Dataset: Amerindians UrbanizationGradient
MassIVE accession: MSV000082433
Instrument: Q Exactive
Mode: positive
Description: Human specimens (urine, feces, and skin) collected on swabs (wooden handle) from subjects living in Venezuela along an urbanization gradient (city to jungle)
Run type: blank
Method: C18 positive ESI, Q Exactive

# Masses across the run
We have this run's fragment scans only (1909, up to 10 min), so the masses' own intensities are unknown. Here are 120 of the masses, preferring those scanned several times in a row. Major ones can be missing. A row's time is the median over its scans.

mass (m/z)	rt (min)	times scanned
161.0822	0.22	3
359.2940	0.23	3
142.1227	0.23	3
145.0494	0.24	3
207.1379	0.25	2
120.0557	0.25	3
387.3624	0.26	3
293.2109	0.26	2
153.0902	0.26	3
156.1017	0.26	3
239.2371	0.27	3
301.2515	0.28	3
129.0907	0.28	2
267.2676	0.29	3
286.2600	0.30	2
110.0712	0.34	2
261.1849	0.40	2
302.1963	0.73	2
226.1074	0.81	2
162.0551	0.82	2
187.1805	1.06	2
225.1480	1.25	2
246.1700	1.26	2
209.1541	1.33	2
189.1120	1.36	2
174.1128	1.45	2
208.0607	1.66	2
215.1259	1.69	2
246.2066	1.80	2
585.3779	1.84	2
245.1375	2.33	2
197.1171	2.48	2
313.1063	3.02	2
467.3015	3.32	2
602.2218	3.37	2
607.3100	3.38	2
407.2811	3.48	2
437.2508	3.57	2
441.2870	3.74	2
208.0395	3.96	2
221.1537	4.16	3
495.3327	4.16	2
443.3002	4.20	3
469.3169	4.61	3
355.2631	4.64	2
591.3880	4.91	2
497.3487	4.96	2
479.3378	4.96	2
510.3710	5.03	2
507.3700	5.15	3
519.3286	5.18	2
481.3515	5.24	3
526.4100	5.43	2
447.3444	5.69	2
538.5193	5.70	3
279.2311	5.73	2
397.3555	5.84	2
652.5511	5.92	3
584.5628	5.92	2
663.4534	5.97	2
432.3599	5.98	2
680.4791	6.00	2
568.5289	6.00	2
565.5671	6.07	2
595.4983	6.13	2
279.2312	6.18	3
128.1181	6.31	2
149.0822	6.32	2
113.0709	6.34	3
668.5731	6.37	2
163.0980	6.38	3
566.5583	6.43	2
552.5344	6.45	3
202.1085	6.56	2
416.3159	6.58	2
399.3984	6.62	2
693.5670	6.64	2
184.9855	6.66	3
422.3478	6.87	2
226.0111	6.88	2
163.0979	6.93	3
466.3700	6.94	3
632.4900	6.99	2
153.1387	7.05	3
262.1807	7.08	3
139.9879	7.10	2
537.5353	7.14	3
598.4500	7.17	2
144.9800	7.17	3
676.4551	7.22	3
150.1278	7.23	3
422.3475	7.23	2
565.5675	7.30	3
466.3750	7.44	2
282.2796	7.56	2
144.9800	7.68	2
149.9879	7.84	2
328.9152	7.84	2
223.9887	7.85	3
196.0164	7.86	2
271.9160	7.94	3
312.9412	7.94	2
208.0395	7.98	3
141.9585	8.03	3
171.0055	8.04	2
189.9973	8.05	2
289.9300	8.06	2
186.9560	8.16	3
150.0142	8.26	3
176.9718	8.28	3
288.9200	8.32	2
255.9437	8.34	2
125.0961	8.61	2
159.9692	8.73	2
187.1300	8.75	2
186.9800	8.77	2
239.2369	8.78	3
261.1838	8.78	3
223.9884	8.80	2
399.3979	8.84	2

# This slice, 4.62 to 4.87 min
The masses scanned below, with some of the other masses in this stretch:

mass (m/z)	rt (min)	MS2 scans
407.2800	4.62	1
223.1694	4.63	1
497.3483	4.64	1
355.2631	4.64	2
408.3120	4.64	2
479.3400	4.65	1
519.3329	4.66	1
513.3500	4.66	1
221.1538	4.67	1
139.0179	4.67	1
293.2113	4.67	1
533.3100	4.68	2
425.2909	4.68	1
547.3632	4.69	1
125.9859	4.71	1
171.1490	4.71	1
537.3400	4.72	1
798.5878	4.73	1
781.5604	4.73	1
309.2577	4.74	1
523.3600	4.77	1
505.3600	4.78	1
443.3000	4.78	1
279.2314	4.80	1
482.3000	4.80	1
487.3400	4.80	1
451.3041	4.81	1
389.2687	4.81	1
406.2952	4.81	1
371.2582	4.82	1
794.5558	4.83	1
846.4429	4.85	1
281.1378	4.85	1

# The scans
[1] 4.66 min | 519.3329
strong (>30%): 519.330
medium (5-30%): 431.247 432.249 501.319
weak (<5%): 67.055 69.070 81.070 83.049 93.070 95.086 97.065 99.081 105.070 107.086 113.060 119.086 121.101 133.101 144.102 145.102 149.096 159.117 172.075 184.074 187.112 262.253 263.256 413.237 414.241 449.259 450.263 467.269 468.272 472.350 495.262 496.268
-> Tentative composition C30H47O7+. A better scan would help confirm this.
Candidates for C30H46O7 [M+H]+, with the chance of each:
- Cucurbitacin F, CC(C)(O)C=CC(=O)C(C)(O)C1C(O)CC2(C)C3CC=C4C(CC(O)C(O)C4(C)C)C3(C)C(=O)CC12C 26%
- other 74%
Assigned peaks:
- 67.055: C5H7+
- 69.070: C5H9+
- 81.070: C6H9+
- 83.049: C5H7O+
- 93.070: C7H9+
- 95.086: C7H11+
- 97.065: C6H9O+
- 99.081: C6H11O+
- 105.070: C8H9+
- 107.086: C8H11+
- 113.060: C6H9O2+
- 119.086: C9H11+
- 133.101: C10H13+
- 145.102: C11H13+
- 149.096: C10H13O+
- 159.117: C12H15+
- 187.112: C13H15O+
- 414.241: C25H34O5+•
- 432.249: C25H36O6+•
- 450.263: C25H38O7+•
- 501.319: C30H45O6+ loss of H2O
- 519.330: C30H47O7+ precursor

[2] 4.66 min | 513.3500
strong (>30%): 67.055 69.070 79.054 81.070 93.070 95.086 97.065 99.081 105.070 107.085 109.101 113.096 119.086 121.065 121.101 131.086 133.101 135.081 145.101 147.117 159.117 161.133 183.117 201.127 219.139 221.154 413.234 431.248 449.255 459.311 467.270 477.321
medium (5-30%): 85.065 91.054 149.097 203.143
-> By mass alone: 161.133 C12H17+, 159.117 C12H15+, 149.097 C10H13O+, 147.117 C11H15+, 145.101 C11H13+, 133.101 C10H13+, 131.086 C10H11+, 119.086 C9H11+, 109.101 C8H13+, 107.085 C8H11+, 105.070 C8H9+, 95.086 C7H11+, 93.070 C7H9+, 91.054 C7H7+, 85.065 C5H9O+, 81.070 C6H9+, 79.054 C6H7+, 69.070 C5H9+, 67.055 C5H7+. Possible markers: 91.054 (benzyl or tropylium). No confident formula. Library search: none.

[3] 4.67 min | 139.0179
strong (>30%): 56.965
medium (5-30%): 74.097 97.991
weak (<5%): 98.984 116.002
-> Probably not a sample metabolite as such: calcium adduct ion, CaC4H7N2O+.

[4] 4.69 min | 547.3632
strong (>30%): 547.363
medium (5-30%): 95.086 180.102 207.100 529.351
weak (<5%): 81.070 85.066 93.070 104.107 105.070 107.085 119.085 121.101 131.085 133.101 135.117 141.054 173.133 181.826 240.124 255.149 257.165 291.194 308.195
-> Tentative composition C32H51O7+.
Assigned peaks:
- 81.070: C6H9+
- 85.066: C5H9O+
- 93.070: C7H9+
- 95.086: C7H11+
- 105.070: C8H9+
- 107.085: C8H11+
- 119.085: C9H11+
- 131.085: C10H11+
- 133.101: C10H13+
- 135.117: C10H15+
- 141.054: C7H9O3+
- 173.133: C13H17+
- 291.194: C18H27O3+
- 529.351: C32H49O6+ loss of H2O
- 547.363: C32H51O7+ precursor

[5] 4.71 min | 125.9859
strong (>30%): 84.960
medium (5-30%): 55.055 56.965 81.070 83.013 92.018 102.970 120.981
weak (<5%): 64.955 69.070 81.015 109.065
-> Probably not a sample metabolite as such: calcium adduct ion, CaC3H4NO2+.

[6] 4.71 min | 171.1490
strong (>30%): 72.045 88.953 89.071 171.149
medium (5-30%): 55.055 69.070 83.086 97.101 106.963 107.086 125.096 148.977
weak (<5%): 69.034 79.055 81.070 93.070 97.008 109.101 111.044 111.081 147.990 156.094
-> Ion C9H19N2O+, likely [M+H]+ of C9H18N2O; structure open.
Candidates for C9H18N2O [M+H]+, with the chance of each:
- 3-Cyclohexyl-1,1-dimethylurea, CN(C)C(=O)NC1CCCCC1 23%
- other 77%
Assigned peaks:
- 55.055: C4H7+ loss of C5H12N2O
- 69.070: C5H9+ loss of C4H10N2O
- 72.045: C3H6NO+ loss of C6H13N
- 79.055: C6H7+
- 81.070: C6H9+ loss of C3H10N2O
- 83.086: C6H11+ loss of C3H8N2O
- 89.071: C3H9N2O+ loss of C6H10
- 93.070: C7H9+
- 97.101: C7H13+ loss of C2H6N2O
- 107.086: C8H11+
- 125.096: C8H13O+ loss of CH6N2
- 171.149: C9H19N2O+ precursor

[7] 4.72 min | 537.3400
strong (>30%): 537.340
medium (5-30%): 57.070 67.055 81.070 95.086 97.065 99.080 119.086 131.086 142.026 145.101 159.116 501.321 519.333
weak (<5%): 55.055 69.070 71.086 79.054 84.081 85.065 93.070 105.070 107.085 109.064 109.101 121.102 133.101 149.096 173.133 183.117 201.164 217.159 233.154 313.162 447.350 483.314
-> Mass differences fit 2 H2O to 501.321. By mass alone: 173.133 C13H17+, 159.116 C12H15+, 145.101 C11H13+, 133.101 C10H13+, 131.086 C10H11+, 119.086 C9H11+, 109.101 C8H13+, 107.085 C8H11+, 105.070 C8H9+, 97.065 C6H9O+, 95.086 C7H11+, 93.070 C7H9+, 85.065 C5H9O+, 84.081 C5H10N+, 81.070 C6H9+, 79.054 C6H7+, 71.086 C5H11+, 69.070 C5H9+, 67.055 C5H7+, 57.070 C4H9+, 55.055 C4H7+. Possible markers: 84.081 (lysine or pipecolate immonium). No confident formula. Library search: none.

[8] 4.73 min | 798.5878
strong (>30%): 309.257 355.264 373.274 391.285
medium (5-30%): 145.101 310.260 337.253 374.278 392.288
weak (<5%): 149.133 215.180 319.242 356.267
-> [2M+NH4]+ of C24H38O4; probably 12-Ketolithocholic acid, CC(CCC(=O)O)C1CCC2C3CCC4CC(O)CCC4(C)C3CC(=O)C12C or a near isomer. Class: Steroids and steroid derivatives. Another ion of the same compound would help confirm this.
Assigned peaks:
- 145.101: C11H13+
- 149.133: C11H17+
- 309.257: C23H33+
- 319.242: C24H31+
- 337.253: C24H33O+
- 355.264: C24H35O2+
- 373.274: C24H37O3+
- 391.285: C24H39O4+

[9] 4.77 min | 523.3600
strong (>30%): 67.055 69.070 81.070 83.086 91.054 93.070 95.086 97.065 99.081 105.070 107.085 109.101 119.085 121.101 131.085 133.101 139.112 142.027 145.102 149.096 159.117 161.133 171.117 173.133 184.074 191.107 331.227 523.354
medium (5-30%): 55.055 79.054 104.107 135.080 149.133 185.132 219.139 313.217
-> By mass alone: 173.133 C13H17+, 171.117 C13H15+, 161.133 C12H17+, 159.117 C12H15+, 149.133 C11H17+, 145.102 C11H13+, 133.101 C10H13+, 131.085 C10H11+, 119.085 C9H11+, 109.101 C8H13+, 107.085 C8H11+, 105.070 C8H9+, 104.107 C5H14NO+, 95.086 C7H11+, 93.070 C7H9+, 91.054 C7H7+, 83.086 C6H11+, 81.070 C6H9+, 79.054 C6H7+, 69.070 C5H9+, 67.055 C5H7+, 55.055 C4H7+. Possible markers: 104.107 (choline), 91.054 (benzyl or tropylium). No confident formula. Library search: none.

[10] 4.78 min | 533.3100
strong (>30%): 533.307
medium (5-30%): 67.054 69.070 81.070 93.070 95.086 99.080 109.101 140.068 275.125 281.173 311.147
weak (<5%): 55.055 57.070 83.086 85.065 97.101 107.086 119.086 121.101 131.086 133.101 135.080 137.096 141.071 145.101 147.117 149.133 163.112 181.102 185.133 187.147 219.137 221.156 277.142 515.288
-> By mass alone: 149.133 C11H17+, 147.117 C11H15+, 145.101 C11H13+, 133.101 C10H13+, 131.086 C10H11+, 119.086 C9H11+, 109.101 C8H13+, 107.086 C8H11+, 97.101 C7H13+, 95.086 C7H11+, 93.070 C7H9+, 83.086 C6H11+, 81.070 C6H9+, 69.070 C5H9+, 67.054 C5H7+, 57.070 C4H9+, 55.055 C4H7+. No confident formula. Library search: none.

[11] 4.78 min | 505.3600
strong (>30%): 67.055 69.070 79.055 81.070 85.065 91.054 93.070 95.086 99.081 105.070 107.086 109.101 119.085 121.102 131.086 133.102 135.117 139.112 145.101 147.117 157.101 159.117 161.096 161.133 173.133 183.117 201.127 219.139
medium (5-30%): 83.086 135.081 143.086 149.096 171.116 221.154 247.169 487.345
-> By mass alone: 173.133 C13H17+, 171.116 C13H15+, 161.133 C12H17+, 159.117 C12H15+, 157.101 C12H13+, 147.117 C11H15+, 145.101 C11H13+, 143.086 C11H11+, 139.112 C9H15O+, 135.117 C10H15+, 133.102 C10H13+, 131.086 C10H11+, 119.085 C9H11+, 109.101 C8H13+, 107.086 C8H11+, 105.070 C8H9+, 99.081 C6H11O+, 95.086 C7H11+, 93.070 C7H9+, 91.054 C7H7+, 85.065 C5H9O+, 83.086 C6H11+, 81.070 C6H9+, 79.055 C6H7+, 69.070 C5H9+, 67.055 C5H7+. Possible markers: 91.054 (benzyl or tropylium). No confident formula. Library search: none.

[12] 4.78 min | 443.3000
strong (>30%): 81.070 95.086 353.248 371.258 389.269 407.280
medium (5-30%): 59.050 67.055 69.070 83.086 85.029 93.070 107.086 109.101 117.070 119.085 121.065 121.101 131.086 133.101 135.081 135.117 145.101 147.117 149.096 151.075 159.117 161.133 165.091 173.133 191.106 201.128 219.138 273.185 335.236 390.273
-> Mass differences fit 2 H2O to 407.280, 3 H2O to 389.269. Formula candidates: C24H43O7+, score 0.65. Top candidate: [M+H]+ of C24H42O7. If C24H43O7+: assigned product ions: 407.280 C24H39O5+, 389.269 C24H37O4+, 371.258 C24H35O3+, 353.248 C24H33O2+, 219.138 C14H19O2+, 201.128 C14H17O+, 191.106 C12H15O2+, 173.133 C13H17+, 165.091 C10H13O2+, 161.133 C12H17+, 159.117 C12H15+, 151.075 C9H11O2+, 149.096 C10H13O+, 147.117 C11H15+, 145.101 C11H13+, 135.117 C10H15+, 135.081 C9H11O+, 133.101 C10H13+, 131.086 C10H11+, 121.065 C8H9O+, 119.085 C9H11+, 117.070 C9H9+, 109.101 C8H13+, 107.086 C8H11+, 95.086 C7H11+, 93.070 C7H9+, 85.029 C4H5O2+, 83.086 C6H11+, 81.070 C6H9+, 69.070 C5H9+, 67.055 C5H7+, 59.050 C3H7O+. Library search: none. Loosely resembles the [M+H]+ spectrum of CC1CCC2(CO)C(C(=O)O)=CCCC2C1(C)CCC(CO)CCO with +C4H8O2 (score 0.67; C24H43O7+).

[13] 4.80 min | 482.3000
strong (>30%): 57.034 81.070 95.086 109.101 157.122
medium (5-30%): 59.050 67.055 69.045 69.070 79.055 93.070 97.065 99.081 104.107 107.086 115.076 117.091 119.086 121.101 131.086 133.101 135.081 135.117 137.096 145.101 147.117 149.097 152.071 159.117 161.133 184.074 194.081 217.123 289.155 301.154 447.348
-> By mass alone: 161.133 C12H17+, 159.117 C12H15+, 152.071 C8H10NO2+, 149.097 C10H13O+, 147.117 C11H15+, 145.101 C11H13+, 135.117 C10H15+, 135.081 C9H11O+, 133.101 C10H13+, 131.086 C10H11+, 119.086 C9H11+, 117.091 C6H13O2+, 109.101 C8H13+, 107.086 C8H11+, 104.107 C5H14NO+, 95.086 C7H11+, 93.070 C7H9+, 81.070 C6H9+, 79.055 C6H7+, 69.070 C5H9+, 69.045 C3H5N2+, 67.055 C5H7+, 59.050 C3H7O+, 57.034 C3H5O+. Possible markers: 104.107 (choline). No confident formula. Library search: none.

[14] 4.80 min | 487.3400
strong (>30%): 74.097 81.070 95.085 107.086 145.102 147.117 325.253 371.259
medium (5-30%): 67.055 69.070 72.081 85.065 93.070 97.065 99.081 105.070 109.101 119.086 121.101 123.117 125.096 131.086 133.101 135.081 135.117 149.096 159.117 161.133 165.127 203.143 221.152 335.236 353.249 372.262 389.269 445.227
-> Tentative composition C30H47O5+.
Assigned peaks:
- 67.055: C5H7+
- 69.070: C5H9+
- 81.070: C6H9+
- 85.065: C5H9O+
- 93.070: C7H9+
- 95.085: C7H11+
- 97.065: C6H9O+
- 99.081: C6H11O+
- 105.070: C8H9+
- 107.086: C8H11+
- 109.101: C8H13+
- 119.086: C9H11+
- 123.117: C9H15+
- 125.096: C8H13O+
- 131.086: C10H11+
- 133.101: C10H13+
- 135.081: C9H11O+
- 135.117: C10H15+
- 145.102: C11H13+
- 147.117: C11H15+
- 149.096: C10H13O+
- 159.117: C12H15+
- 161.133: C12H17+
- 165.127: C11H17O+
- 203.143: C14H19O+
- 325.253: C23H33O+ loss of C7H14O4
- 353.249: C24H33O2+ loss of C6H14O3
- 371.259: C24H35O3+ loss of C6H12O2
- 389.269: C24H37O4+ loss of C6H10O

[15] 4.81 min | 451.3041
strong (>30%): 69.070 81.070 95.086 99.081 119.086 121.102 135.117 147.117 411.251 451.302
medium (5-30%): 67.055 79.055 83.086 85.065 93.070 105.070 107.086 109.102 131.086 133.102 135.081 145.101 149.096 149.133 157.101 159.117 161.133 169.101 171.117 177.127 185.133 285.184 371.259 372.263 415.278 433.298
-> Composition C26H43O6+; not identified further.
Assigned peaks:
- 67.055: C5H7+
- 69.070: C5H9+
- 79.055: C6H7+
- 81.070: C6H9+
- 83.086: C6H11+
- 85.065: C5H9O+
- 93.070: C7H9+
- 95.086: C7H11+
- 99.081: C6H11O+
- 105.070: C8H9+
- 107.086: C8H11+
- 109.102: C8H13+
- 119.086: C9H11+
- 131.086: C10H11+
- 133.102: C10H13+
- 135.081: C9H11O+
- 135.117: C10H15+
- 145.101: C11H13+
- 147.117: C11H15+
- 149.096: C10H13O+
- 149.133: C11H17+
- 157.101: C12H13+
- 159.117: C12H15+
- 161.133: C12H17+
- 169.101: C13H13+
- 171.117: C13H15+
- 177.127: C12H17O+
- 185.133: C14H17+
- 371.259: C24H35O3+
- 451.302: C26H43O6+ precursor

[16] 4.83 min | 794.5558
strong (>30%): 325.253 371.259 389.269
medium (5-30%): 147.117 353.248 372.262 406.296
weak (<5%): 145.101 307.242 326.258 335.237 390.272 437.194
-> Ion C48H76NO8+, likely [2M+NH4]+ of C24H36O4; structure open. Another ion of the same compound would help confirm this.
Assigned peaks:
- 147.117: C11H15+
- 325.253: C23H33O+
- 335.237: C24H31O+
- 353.248: C24H33O2+
- 371.259: C24H35O3+
- 389.269: C24H37O4+
- 406.296: C24H40NO4+
- 437.194: C26H29O6+

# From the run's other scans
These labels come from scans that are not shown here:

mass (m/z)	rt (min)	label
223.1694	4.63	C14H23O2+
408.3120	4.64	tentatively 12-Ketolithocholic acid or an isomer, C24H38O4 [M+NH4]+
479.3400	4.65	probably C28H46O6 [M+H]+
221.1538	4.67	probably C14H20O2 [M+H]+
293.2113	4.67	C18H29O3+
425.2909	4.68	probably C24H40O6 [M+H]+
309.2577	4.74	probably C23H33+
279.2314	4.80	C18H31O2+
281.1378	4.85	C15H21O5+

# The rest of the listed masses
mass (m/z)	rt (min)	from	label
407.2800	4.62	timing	probably [M+H-H2O]+ of the molecule that gives 425.2909 (C24H40O6)
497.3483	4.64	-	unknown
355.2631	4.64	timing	probably [M+H-2H2O]+ of the molecule that gives 408.3120 (tentatively 12-Ketolithocholic acid or an isomer)
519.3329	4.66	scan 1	tentatively C30H47O7+
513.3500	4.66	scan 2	unknown
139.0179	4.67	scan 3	probably a calcium adduct ion
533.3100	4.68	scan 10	unknown
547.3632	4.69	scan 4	tentatively C32H51O7+
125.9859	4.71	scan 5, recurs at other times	probably a calcium adduct ion (perhaps background, or a peak's tail)
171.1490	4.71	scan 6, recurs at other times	probably C9H18N2O [M+H]+ (perhaps background, or a peak's tail)
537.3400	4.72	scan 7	unknown
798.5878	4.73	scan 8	likely 12-Ketolithocholic acid or an isomer, C24H38O4 [2M+NH4]+
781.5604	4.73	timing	probably [2M+H]+ of the molecule that gives 798.5878 (likely 12-Ketolithocholic acid or an isomer)
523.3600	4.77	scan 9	unknown
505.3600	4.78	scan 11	unknown
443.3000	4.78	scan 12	unknown
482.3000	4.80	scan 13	unknown
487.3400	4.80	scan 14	tentatively C30H47O5+
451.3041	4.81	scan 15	C26H43O6+
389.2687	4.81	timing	probably [M+H]+ of the molecule that gives 794.5558 (C24H36O4)
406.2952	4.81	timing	probably [M+NH4]+ of the molecule that gives 794.5558 (C24H36O4)
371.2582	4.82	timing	probably [M+H-H2O]+ of the molecule that gives 794.5558 (C24H36O4)
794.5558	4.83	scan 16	probably C24H36O4 [2M+NH4]+
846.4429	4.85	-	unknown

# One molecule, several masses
- At 4.64 min, 2 masses probably come from one molecule, tentatively 12-Ketolithocholic acid or an isomer (C24H38O4): 408.3120 [M+NH4]+ and 355.2631 [M+H-2H2O]+.
- At 4.68 min, 2 masses probably come from one molecule, C24H40O6: 425.2909 [M+H]+ and 407.2800 [M+H-H2O]+.
- At 4.73 min, 2 masses probably come from one molecule, likely 12-Ketolithocholic acid or an isomer (C24H38O4): 798.5878 [2M+NH4]+ and 781.5604 [2M+H]+.
- At 4.83 min, 4 masses probably come from one molecule, C24H36O4: 794.5558 [2M+NH4]+, 389.2687 [M+H]+, 406.2952 [M+NH4]+ and 371.2582 [M+H-H2O]+.